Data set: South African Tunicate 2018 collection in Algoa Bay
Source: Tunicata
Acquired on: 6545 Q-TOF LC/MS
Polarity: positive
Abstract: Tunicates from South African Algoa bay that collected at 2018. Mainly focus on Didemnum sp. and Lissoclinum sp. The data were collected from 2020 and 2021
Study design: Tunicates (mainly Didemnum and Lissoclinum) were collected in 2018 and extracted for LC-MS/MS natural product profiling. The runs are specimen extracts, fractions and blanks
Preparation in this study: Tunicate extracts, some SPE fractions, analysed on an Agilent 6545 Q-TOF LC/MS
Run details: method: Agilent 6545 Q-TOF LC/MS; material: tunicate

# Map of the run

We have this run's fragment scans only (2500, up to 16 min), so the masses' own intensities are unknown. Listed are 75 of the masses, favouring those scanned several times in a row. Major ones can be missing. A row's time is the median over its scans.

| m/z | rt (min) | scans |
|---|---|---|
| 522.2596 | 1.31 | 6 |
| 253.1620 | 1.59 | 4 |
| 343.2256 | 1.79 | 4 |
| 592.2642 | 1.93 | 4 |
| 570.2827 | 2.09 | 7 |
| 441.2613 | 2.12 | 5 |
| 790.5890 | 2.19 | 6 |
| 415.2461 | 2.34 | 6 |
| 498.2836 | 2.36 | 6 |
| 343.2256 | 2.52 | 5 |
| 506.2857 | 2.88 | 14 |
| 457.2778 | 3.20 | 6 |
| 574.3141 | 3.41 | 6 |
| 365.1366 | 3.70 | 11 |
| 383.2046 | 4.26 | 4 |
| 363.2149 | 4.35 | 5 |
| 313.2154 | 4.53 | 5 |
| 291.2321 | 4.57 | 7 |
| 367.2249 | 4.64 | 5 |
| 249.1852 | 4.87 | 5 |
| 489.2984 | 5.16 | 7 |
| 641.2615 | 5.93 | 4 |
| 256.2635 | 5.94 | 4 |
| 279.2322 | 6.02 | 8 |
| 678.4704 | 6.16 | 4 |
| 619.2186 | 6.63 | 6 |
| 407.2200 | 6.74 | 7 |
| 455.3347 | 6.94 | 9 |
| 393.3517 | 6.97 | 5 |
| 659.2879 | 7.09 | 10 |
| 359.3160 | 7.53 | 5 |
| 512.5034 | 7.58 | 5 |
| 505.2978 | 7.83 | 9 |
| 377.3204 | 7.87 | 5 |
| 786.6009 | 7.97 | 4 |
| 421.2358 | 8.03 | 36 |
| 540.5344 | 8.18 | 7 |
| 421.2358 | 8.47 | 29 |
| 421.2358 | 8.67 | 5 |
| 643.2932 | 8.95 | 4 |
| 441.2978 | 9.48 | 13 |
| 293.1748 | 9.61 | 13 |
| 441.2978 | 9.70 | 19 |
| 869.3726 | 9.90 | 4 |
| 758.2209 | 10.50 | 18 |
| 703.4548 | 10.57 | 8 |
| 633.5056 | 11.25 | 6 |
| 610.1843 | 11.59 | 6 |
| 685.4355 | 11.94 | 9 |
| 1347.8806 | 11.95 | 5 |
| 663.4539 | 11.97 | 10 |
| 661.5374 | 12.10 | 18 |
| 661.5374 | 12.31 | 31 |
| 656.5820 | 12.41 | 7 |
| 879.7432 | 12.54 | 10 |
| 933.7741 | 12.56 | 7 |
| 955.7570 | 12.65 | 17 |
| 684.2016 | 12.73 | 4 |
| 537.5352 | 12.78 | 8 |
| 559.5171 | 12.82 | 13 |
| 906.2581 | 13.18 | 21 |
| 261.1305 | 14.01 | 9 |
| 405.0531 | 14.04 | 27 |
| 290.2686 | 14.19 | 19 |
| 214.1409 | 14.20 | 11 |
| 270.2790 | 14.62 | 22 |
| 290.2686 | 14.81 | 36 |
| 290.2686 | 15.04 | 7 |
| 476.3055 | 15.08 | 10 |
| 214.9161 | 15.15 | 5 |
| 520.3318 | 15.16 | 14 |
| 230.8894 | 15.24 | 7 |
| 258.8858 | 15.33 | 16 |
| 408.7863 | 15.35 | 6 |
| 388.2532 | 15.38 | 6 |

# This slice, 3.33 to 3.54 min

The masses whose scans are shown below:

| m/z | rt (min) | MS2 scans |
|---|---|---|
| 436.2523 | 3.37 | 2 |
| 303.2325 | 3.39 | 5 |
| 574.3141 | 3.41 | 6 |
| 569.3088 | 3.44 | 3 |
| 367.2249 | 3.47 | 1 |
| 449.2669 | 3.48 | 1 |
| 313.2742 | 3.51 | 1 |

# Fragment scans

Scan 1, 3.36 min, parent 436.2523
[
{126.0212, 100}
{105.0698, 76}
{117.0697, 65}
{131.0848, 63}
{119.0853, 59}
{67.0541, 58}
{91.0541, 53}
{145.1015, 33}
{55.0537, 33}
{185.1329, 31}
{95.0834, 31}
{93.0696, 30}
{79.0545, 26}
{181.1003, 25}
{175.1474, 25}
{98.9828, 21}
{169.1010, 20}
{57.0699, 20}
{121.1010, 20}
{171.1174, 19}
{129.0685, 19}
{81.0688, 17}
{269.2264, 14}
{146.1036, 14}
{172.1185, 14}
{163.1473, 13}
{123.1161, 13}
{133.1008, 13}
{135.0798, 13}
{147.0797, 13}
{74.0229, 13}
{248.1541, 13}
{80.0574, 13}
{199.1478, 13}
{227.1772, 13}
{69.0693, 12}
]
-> Tentatively the lipid FA 22:6 amide of taurine (C24H37NO4S, [M+H]+). (p = 0.59).
Assigned peaks: 269.2264 = C20H29+ loss of C4H9NO4S; 199.1478 = C15H19+; 185.1329 = C14H17+; 181.1003 = C14H13+; 175.1474 = C13H19+; 171.1174 = C13H15+; 169.1010 = C13H13+; 163.1473 = C12H19+; 147.0797 = C10H11O+; 145.1015 = C11H13+; 135.0798 = C9H11O+; 133.1008 = C10H13+; 131.0848 = C10H11+; 126.0212 = C2H8NO3S+; 123.1161 = C9H15+; 121.1010 = C9H13+; 119.0853 = C9H11+; 117.0697 = C9H9+; 105.0698 = C8H9+; 93.0696 = C7H9+; 91.0541 = C7H7+; 79.0545 = C6H7+; 74.0229 = C2H4NO2+; 69.0693 = C5H9+; 67.0541 = C5H7+; 57.0699 = C4H9+; 55.0537 = C4H7+

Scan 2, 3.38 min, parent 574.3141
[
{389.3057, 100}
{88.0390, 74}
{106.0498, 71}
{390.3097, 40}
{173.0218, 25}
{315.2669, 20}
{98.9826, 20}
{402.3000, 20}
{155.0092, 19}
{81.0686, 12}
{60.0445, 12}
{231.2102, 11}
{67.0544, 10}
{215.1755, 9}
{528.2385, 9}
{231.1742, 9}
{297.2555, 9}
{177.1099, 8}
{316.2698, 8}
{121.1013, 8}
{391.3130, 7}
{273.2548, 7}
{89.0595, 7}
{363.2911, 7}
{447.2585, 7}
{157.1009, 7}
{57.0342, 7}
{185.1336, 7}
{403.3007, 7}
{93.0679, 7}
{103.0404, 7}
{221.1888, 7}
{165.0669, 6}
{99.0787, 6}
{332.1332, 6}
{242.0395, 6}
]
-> Probably LPS 22:4, C28H48NO9P, as [M+H]+. (p = 0.89).
Assigned peaks: 402.3000 = C25H40NO3+ loss of C3H9O6P; 389.3057 = C25H41O3+ loss of C3H8NO6P; 315.2669 = C22H35O+; 231.2102 = C17H27+; 231.1742 = C16H23O+; 221.1888 = C15H25O+; 173.0218 = C3H10O6P+; 165.0669 = C6H14O3P+; 157.1009 = C12H13+; 121.1013 = C9H13+; 106.0498 = C3H8NO3+; 89.0595 = C4H9O2+; 88.0390 = C3H6NO2+; 67.0544 = C5H7+; 60.0445 = C2H6NO+; 57.0342 = C3H5O+

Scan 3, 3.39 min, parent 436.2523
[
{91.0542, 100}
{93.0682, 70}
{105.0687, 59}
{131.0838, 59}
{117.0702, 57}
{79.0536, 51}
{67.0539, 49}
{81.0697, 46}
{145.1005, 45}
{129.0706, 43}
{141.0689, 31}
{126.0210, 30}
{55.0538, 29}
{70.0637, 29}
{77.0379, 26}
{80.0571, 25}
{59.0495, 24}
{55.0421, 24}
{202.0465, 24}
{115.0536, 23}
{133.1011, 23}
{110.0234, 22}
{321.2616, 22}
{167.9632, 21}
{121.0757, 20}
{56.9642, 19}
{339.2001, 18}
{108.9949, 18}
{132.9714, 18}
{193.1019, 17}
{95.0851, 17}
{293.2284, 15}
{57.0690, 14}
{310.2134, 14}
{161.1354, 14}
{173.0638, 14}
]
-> Tentatively the lipid FA 22:6 amide of taurine (C24H37NO4S, [M+H]+). This scan alone may not settle the call. (p = 0.55).
Assigned peaks: 339.2001 = C19H31O3S+ loss of C5H7NO; 321.2616 = C21H37S+ loss of C3HNO4; 310.2134 = C18H30O4+•; 293.2284 = C19H33S+ loss of C5H5NO4; 193.1019 = C15H13+; 173.0638 = C8H13O2S+; 161.1354 = C9H21S+; 145.1005 = C11H13+; 141.0689 = C11H9+; 133.1011 = C10H13+; 129.0706 = C10H9+; 126.0210 = C2H8NO3S+; 117.0702 = C9H9+; 115.0536 = C9H7+; 110.0234 = C5H4NO2+; 108.9949 = C2H5O3S+; 95.0851 = C7H11+; 91.0542 = C7H7+; 81.0697 = C6H9+; 79.0536 = C6H7+; 77.0379 = C6H5+; 67.0539 = C5H7+; 59.0495 = C3H7O+; 57.0690 = C4H9+; 55.0538 = C4H7+

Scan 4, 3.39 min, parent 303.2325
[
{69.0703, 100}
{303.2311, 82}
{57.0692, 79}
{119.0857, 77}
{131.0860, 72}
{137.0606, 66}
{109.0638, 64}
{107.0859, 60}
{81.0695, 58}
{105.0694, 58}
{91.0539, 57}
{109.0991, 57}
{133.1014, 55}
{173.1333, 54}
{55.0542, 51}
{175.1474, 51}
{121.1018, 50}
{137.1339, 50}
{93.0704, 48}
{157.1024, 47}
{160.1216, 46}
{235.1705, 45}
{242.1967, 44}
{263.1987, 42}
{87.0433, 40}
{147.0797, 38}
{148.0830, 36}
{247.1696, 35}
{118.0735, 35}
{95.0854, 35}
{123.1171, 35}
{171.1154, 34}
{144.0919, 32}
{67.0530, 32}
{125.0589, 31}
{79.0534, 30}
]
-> Composition C20H31O2+; not identified further. (p = 0.99).
Assigned peaks: 303.2311 = precursor; 247.1696 = C16H23O2+ loss of C4H8; 175.1474 = C13H19+ loss of C7H12O2; 173.1333 = C13H17+ loss of C7H14O2; 147.0797 = C10H11O+ loss of C10H20O; 137.0606 = C8H9O2+ loss of C12H22; 133.1014 = C10H13+ loss of C10H18O2; 131.0860 = C10H11+ loss of C10H20O2; 125.0589 = C7H9O2+ loss of C13H22; 123.1171 = C9H15+ loss of C11H16O2; 121.1018 = C9H13+ loss of C11H18O2; 119.0857 = C9H11+ loss of C11H20O2; 109.0638 = C7H9O+ loss of C13H22O; 107.0859 = C8H11+ loss of C12H20O2; 105.0694 = C8H9+ loss of C12H22O2; 95.0854 = C7H11+; 93.0704 = C7H9+; 91.0539 = C7H7+; 87.0433 = C4H7O2+; 81.0695 = C6H9+; 79.0534 = C6H7+; 69.0703 = C5H9+; 57.0692 = C4H9+; 55.0542 = C4H7+

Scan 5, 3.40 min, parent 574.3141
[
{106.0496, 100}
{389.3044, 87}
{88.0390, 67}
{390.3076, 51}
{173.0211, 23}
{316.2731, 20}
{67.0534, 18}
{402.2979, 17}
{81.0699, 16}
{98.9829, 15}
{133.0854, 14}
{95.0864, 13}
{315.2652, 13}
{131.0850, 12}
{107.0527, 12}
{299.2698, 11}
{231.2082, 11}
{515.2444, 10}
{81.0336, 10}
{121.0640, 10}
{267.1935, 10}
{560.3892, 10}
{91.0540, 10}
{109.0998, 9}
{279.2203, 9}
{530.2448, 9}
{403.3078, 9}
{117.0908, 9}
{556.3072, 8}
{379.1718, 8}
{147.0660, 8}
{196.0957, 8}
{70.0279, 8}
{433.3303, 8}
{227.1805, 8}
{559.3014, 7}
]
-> Probably LPS 22:4, C28H48NO9P, as [M+H]+. (p = 0.74).
Assigned peaks: 433.3303 = C27H45O4+ loss of CH4NO5P; 389.3044 = C25H41O3+ loss of C3H8NO6P; 227.1805 = C17H23+; 196.0957 = C10H14NO3+; 173.0211 = C3H10O6P+; 147.0660 = C6H11O4+; 133.0854 = C6H13O3+; 131.0850 = C10H11+; 121.0640 = C8H9O+; 117.0908 = C6H13O2+; 106.0496 = C3H8NO3+; 95.0864 = C7H11+; 91.0540 = C7H7+; 88.0390 = C3H6NO2+; 81.0699 = C6H9+; 81.0336 = C5H5O+; 70.0279 = C3H4NO+; 67.0534 = C5H7+

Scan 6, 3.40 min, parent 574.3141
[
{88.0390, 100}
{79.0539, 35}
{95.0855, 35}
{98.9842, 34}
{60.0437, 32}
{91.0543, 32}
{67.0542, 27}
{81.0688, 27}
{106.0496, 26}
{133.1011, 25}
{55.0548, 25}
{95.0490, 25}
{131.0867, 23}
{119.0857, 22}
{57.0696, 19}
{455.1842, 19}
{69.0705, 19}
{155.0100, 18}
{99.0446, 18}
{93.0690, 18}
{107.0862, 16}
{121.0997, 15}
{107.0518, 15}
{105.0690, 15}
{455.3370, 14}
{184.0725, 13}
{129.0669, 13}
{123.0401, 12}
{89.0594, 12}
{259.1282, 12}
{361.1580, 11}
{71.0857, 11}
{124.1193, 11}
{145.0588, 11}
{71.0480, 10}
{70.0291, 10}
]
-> Tentatively the lipid LPS 22:4 (C28H48NO9P, [M+H]+). This scan alone may not settle the call. (p = 0.68).
Assigned peaks: 455.3370 = C26H47O6+ loss of C2H2NO3P; 184.0725 = C5H15NO4P+; 155.0100 = C3H8O5P+; 133.1011 = C10H13+; 119.0857 = C9H11+; 107.0862 = C8H11+; 106.0496 = C3H8NO3+; 105.0690 = C8H9+; 99.0446 = C5H7O2+; 98.9842 = H4O4P+; 95.0855 = C7H11+; 95.0490 = C6H7O+; 93.0690 = C7H9+; 91.0543 = C7H7+; 89.0594 = C4H9O2+; 88.0390 = C3H6NO2+; 79.0539 = C6H7+; 71.0857 = C5H11+; 70.0291 = C3H4NO+; 69.0705 = C5H9+; 67.0542 = C5H7+; 60.0437 = C2H6NO+; 57.0696 = C4H9+; 55.0548 = C4H7+

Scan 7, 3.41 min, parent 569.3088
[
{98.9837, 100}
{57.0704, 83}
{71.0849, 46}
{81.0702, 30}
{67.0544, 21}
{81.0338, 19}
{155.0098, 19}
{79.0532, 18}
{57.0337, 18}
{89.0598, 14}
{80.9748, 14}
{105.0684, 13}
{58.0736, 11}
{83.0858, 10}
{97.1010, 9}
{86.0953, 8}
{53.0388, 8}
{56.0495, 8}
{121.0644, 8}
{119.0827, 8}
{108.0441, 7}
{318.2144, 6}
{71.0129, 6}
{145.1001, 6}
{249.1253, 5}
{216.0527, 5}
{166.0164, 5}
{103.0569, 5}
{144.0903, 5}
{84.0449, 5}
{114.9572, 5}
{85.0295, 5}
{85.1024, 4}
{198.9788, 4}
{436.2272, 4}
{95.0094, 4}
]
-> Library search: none. Ranked ion formulas (unconfirmed): C26H50O11P+, score 0.62; C31H46NaO8+, score 0.10. Top candidate: [M+H]+ of C26H49O11P. If C26H50O11P+: assigned ions: 249.1253 C11H22O4P+, 198.9788 C7H4O5P+, 155.0098 C3H8O5P+, 145.1001 C11H13+, 121.0644 C8H9O+, 114.9572 C3O3P+, 98.9837 H4O4P+, 97.1010 C7H13+, 89.0598 C4H9O2+, 83.0858 C6H11+, 81.0702 C6H9+, 81.0338 C5H5O+, 79.0532 C6H7+, 71.0849 C5H11+, 71.0129 C3H3O2+, 67.0544 C5H7+, 57.0704 C4H9+, 57.0337 C3H5O+, 53.0388 C4H5+.

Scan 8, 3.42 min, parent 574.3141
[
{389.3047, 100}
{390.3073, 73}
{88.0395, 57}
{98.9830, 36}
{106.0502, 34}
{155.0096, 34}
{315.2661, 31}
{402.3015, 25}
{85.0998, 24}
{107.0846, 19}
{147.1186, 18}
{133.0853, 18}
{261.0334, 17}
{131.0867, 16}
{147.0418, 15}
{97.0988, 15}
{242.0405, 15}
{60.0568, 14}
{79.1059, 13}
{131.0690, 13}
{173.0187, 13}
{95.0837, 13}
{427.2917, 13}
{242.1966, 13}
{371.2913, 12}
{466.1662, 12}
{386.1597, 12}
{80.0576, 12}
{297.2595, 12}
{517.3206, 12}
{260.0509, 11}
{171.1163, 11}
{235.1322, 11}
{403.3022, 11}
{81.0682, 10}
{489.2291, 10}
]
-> Tentative composition C28H49NO9P+. This scan alone may not settle the call.

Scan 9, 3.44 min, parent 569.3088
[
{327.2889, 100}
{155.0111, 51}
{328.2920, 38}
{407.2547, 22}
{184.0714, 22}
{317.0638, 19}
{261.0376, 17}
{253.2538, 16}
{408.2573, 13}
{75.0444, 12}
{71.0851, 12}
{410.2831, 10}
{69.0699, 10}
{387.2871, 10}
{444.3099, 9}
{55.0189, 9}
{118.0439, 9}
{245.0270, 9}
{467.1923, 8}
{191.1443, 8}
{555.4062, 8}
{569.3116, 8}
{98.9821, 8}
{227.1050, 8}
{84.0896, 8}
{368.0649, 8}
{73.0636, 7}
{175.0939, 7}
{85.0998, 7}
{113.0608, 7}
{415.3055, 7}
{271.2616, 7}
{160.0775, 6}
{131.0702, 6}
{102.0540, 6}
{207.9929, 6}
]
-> Tentatively the lipid LPI 17:0 (C26H51O12P, [M+H-H2O]+). (p = 0.51).
Assigned peaks: 569.3116 = precursor; 415.3055 = C23H43O6+ loss of C3H7O5P; 407.2547 = C20H40O6P+ loss of C6H10O5; 387.2871 = C25H39O3+; 327.2889 = C20H39O3+; 317.0638 = C9H18O10P+; 271.2616 = C17H35O2+; 261.0376 = C6H14O9P+; 253.2538 = C17H33O+; 227.1050 = C8H20O5P+; 155.0111 = C3H8O5P+; 131.0702 = C6H11O3+; 75.0444 = C3H7O2+; 71.0851 = C5H11+; 69.0699 = C5H9+

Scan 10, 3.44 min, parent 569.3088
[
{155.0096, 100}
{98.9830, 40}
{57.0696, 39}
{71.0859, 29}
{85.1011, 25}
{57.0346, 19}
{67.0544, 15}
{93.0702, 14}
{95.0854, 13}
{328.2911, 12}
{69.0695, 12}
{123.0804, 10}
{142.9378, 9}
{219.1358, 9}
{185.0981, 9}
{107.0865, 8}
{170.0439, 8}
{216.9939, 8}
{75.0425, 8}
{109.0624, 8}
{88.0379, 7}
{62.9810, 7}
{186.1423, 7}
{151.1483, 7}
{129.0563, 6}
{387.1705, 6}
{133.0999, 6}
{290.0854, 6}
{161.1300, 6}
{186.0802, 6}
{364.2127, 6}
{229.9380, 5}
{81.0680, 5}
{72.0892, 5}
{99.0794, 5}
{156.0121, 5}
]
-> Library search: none. No formula scored well. Fragments with one fitting formula: 151.1483 C11H19+, 95.0854 C7H11+, 93.0702 C7H9+, 85.1011 C6H13+, 71.0859 C5H11+, 69.0695 C5H9+, 67.0544 C5H7+, 57.0696 C4H9+.

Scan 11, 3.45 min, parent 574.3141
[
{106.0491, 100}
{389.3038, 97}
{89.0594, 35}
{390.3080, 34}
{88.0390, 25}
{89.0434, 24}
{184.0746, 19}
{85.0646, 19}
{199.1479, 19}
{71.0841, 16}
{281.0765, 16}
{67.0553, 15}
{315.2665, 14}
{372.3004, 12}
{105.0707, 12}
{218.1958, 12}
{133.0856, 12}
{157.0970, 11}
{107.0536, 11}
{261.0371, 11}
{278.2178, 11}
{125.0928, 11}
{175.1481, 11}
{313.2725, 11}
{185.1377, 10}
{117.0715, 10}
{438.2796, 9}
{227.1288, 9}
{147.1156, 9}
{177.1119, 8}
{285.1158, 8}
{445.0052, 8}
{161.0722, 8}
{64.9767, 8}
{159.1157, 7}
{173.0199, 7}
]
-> Probably LPS 22:4, C28H48NO9P, as [M+H]+. (p = 0.74).
Assigned peaks: 389.3038 = C25H41O3+ loss of C3H8NO6P; 315.2665 = C22H35O+; 313.2725 = C19H37O3+; 261.0371 = C6H14O9P+; 227.1288 = C12H19O4+; 199.1479 = C15H19+; 177.1119 = C8H17O4+; 175.1481 = C13H19+; 173.0199 = C3H10O6P+; 133.0856 = C6H13O3+; 106.0491 = C3H8NO3+; 105.0707 = C8H9+; 89.0594 = C4H9O2+; 88.0390 = C3H6NO2+; 85.0646 = C5H9O+

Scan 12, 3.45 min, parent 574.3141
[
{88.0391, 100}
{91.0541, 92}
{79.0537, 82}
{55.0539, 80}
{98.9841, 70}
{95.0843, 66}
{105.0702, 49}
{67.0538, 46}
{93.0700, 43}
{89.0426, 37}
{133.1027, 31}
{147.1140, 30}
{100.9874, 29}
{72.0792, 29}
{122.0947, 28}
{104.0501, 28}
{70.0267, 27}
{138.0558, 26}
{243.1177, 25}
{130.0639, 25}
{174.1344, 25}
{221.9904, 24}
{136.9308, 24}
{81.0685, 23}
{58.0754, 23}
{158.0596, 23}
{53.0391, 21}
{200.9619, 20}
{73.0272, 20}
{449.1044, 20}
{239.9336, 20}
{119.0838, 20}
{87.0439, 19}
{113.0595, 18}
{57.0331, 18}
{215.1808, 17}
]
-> Tentatively the lipid LPS 22:4 (C28H48NO9P, [M+H]+). This scan alone may not settle the call. (p = 0.69).
Assigned peaks: 243.1177 = C19H15+; 158.0596 = C10H8NO+; 138.0558 = C7H8NO2+; 113.0595 = C6H9O2+; 105.0702 = C8H9+; 104.0501 = C7H6N+; 100.9874 = C3HO4+; 98.9841 = H4O4P+; 93.0700 = C7H9+; 91.0541 = C7H7+; 88.0391 = C3H6NO2+; 87.0439 = C4H7O2+; 79.0537 = C6H7+; 67.0538 = C5H7+; 57.0331 = C3H5O+; 55.0539 = C4H7+; 53.0391 = C4H5+

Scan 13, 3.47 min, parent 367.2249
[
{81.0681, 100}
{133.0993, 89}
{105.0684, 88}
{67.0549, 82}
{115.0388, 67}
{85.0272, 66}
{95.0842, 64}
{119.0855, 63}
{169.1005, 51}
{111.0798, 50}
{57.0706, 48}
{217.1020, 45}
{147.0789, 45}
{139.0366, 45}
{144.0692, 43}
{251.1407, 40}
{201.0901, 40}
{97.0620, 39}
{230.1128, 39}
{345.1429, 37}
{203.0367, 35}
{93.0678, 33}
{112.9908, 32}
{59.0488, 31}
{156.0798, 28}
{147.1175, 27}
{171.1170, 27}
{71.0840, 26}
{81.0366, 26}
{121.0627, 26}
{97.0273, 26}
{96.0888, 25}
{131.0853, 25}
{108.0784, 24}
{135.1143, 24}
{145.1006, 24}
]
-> Tentative composition C22H32NaO3+. (p = 0.69).
Assigned peaks: 251.1407 = C16H20NaO+ loss of C6H12O2; 201.0901 = C13H13O2+ loss of C9H19NaO; 171.1170 = C13H15+ loss of C9H17NaO3; 169.1005 = C13H13+ loss of C9H19NaO3; 147.1175 = C11H15+; 147.0789 = C8H12NaO+; 145.1006 = C11H13+; 139.0366 = C5H8NaO3+; 131.0853 = C10H11+; 121.0627 = C6H10NaO+; 119.0855 = C9H11+; 115.0388 = C5H7O3+; 111.0798 = C7H11O+; 97.0620 = C4H10NaO+; 67.0549 = C5H7+; 59.0488 = C3H7O+; 57.0706 = C4H9+
Possible structures for C22H32O3 [M+Na]+ (probability): Metenolone acetate, CC(=O)OC1CCC2C3CCC4CC(=O)C=C(C)C4(C)C3CCC12C (0.05); Medrysone, CC(=O)C1CCC2C3CC(C)C4=CC(=O)CCC4(C)C3C(O)CC12C (0.05); other (0.90)

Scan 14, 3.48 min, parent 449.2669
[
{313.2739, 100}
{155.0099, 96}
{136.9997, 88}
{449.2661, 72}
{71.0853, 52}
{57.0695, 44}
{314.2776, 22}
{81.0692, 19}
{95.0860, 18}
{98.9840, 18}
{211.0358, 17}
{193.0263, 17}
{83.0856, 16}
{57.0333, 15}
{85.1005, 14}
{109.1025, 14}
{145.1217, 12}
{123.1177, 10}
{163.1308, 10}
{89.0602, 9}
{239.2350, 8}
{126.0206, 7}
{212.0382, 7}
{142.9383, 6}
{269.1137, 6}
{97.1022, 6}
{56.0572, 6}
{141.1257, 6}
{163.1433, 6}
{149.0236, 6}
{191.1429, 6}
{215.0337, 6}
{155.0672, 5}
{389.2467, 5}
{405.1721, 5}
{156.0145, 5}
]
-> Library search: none. Ranked ion formulas (unconfirmed): C22H42O7P+, score 0.42. Fragments with one fitting formula: 163.1433 C7H19N2O2+, 95.0860 C7H11+, 89.0602 C4H9O2+, 85.1005 C6H13+, 83.0856 C6H11+, 81.0692 C6H9+, 71.0853 C5H11+, 57.0695 C4H9+, 57.0333 C3H5O+.

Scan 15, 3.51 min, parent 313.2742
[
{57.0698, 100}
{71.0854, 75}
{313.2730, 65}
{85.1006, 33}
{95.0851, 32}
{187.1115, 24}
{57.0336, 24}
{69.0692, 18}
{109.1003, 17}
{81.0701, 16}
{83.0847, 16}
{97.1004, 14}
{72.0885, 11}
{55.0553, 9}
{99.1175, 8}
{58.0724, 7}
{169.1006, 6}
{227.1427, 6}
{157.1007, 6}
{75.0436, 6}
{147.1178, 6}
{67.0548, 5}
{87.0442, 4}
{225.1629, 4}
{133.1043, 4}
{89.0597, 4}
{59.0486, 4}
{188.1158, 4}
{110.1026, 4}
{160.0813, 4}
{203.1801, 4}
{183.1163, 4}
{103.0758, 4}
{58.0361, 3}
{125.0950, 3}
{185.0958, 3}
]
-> Probably MG 16:0, C19H38O4, as [M+H-H2O]+. (p = 0.88).
Assigned peaks: 313.2730 = precursor; 109.1003 = C8H13+; 99.1175 = C7H15+; 97.1004 = C7H13+; 95.0851 = C7H11+; 87.0442 = C4H7O2+; 85.1006 = C6H13+; 83.0847 = C6H11+; 81.0701 = C6H9+; 75.0436 = C3H7O2+; 71.0854 = C5H11+; 69.0692 = C5H9+; 67.0548 = C5H7+; 59.0486 = C3H7O+; 57.0698 = C4H9+; 57.0336 = C3H5O+

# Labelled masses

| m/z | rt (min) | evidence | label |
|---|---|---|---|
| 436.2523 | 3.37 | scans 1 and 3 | tentatively FA 22:6 amide of taurine, C24H37NO4S [M+H]+ |
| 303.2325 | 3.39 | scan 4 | C20H31O2+ |
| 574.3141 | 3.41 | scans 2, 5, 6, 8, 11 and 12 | likely LPS 22:4, C28H48NO9P [M+H]+ |
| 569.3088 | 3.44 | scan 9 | tentatively LPI 17:0, C26H51O12P [M+H-H2O]+ |
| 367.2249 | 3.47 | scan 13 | tentatively C22H32NaO3+ |
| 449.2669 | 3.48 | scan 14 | not assigned |
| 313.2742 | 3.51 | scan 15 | likely MG 16:0, C19H38O4 [M+H-H2O]+ |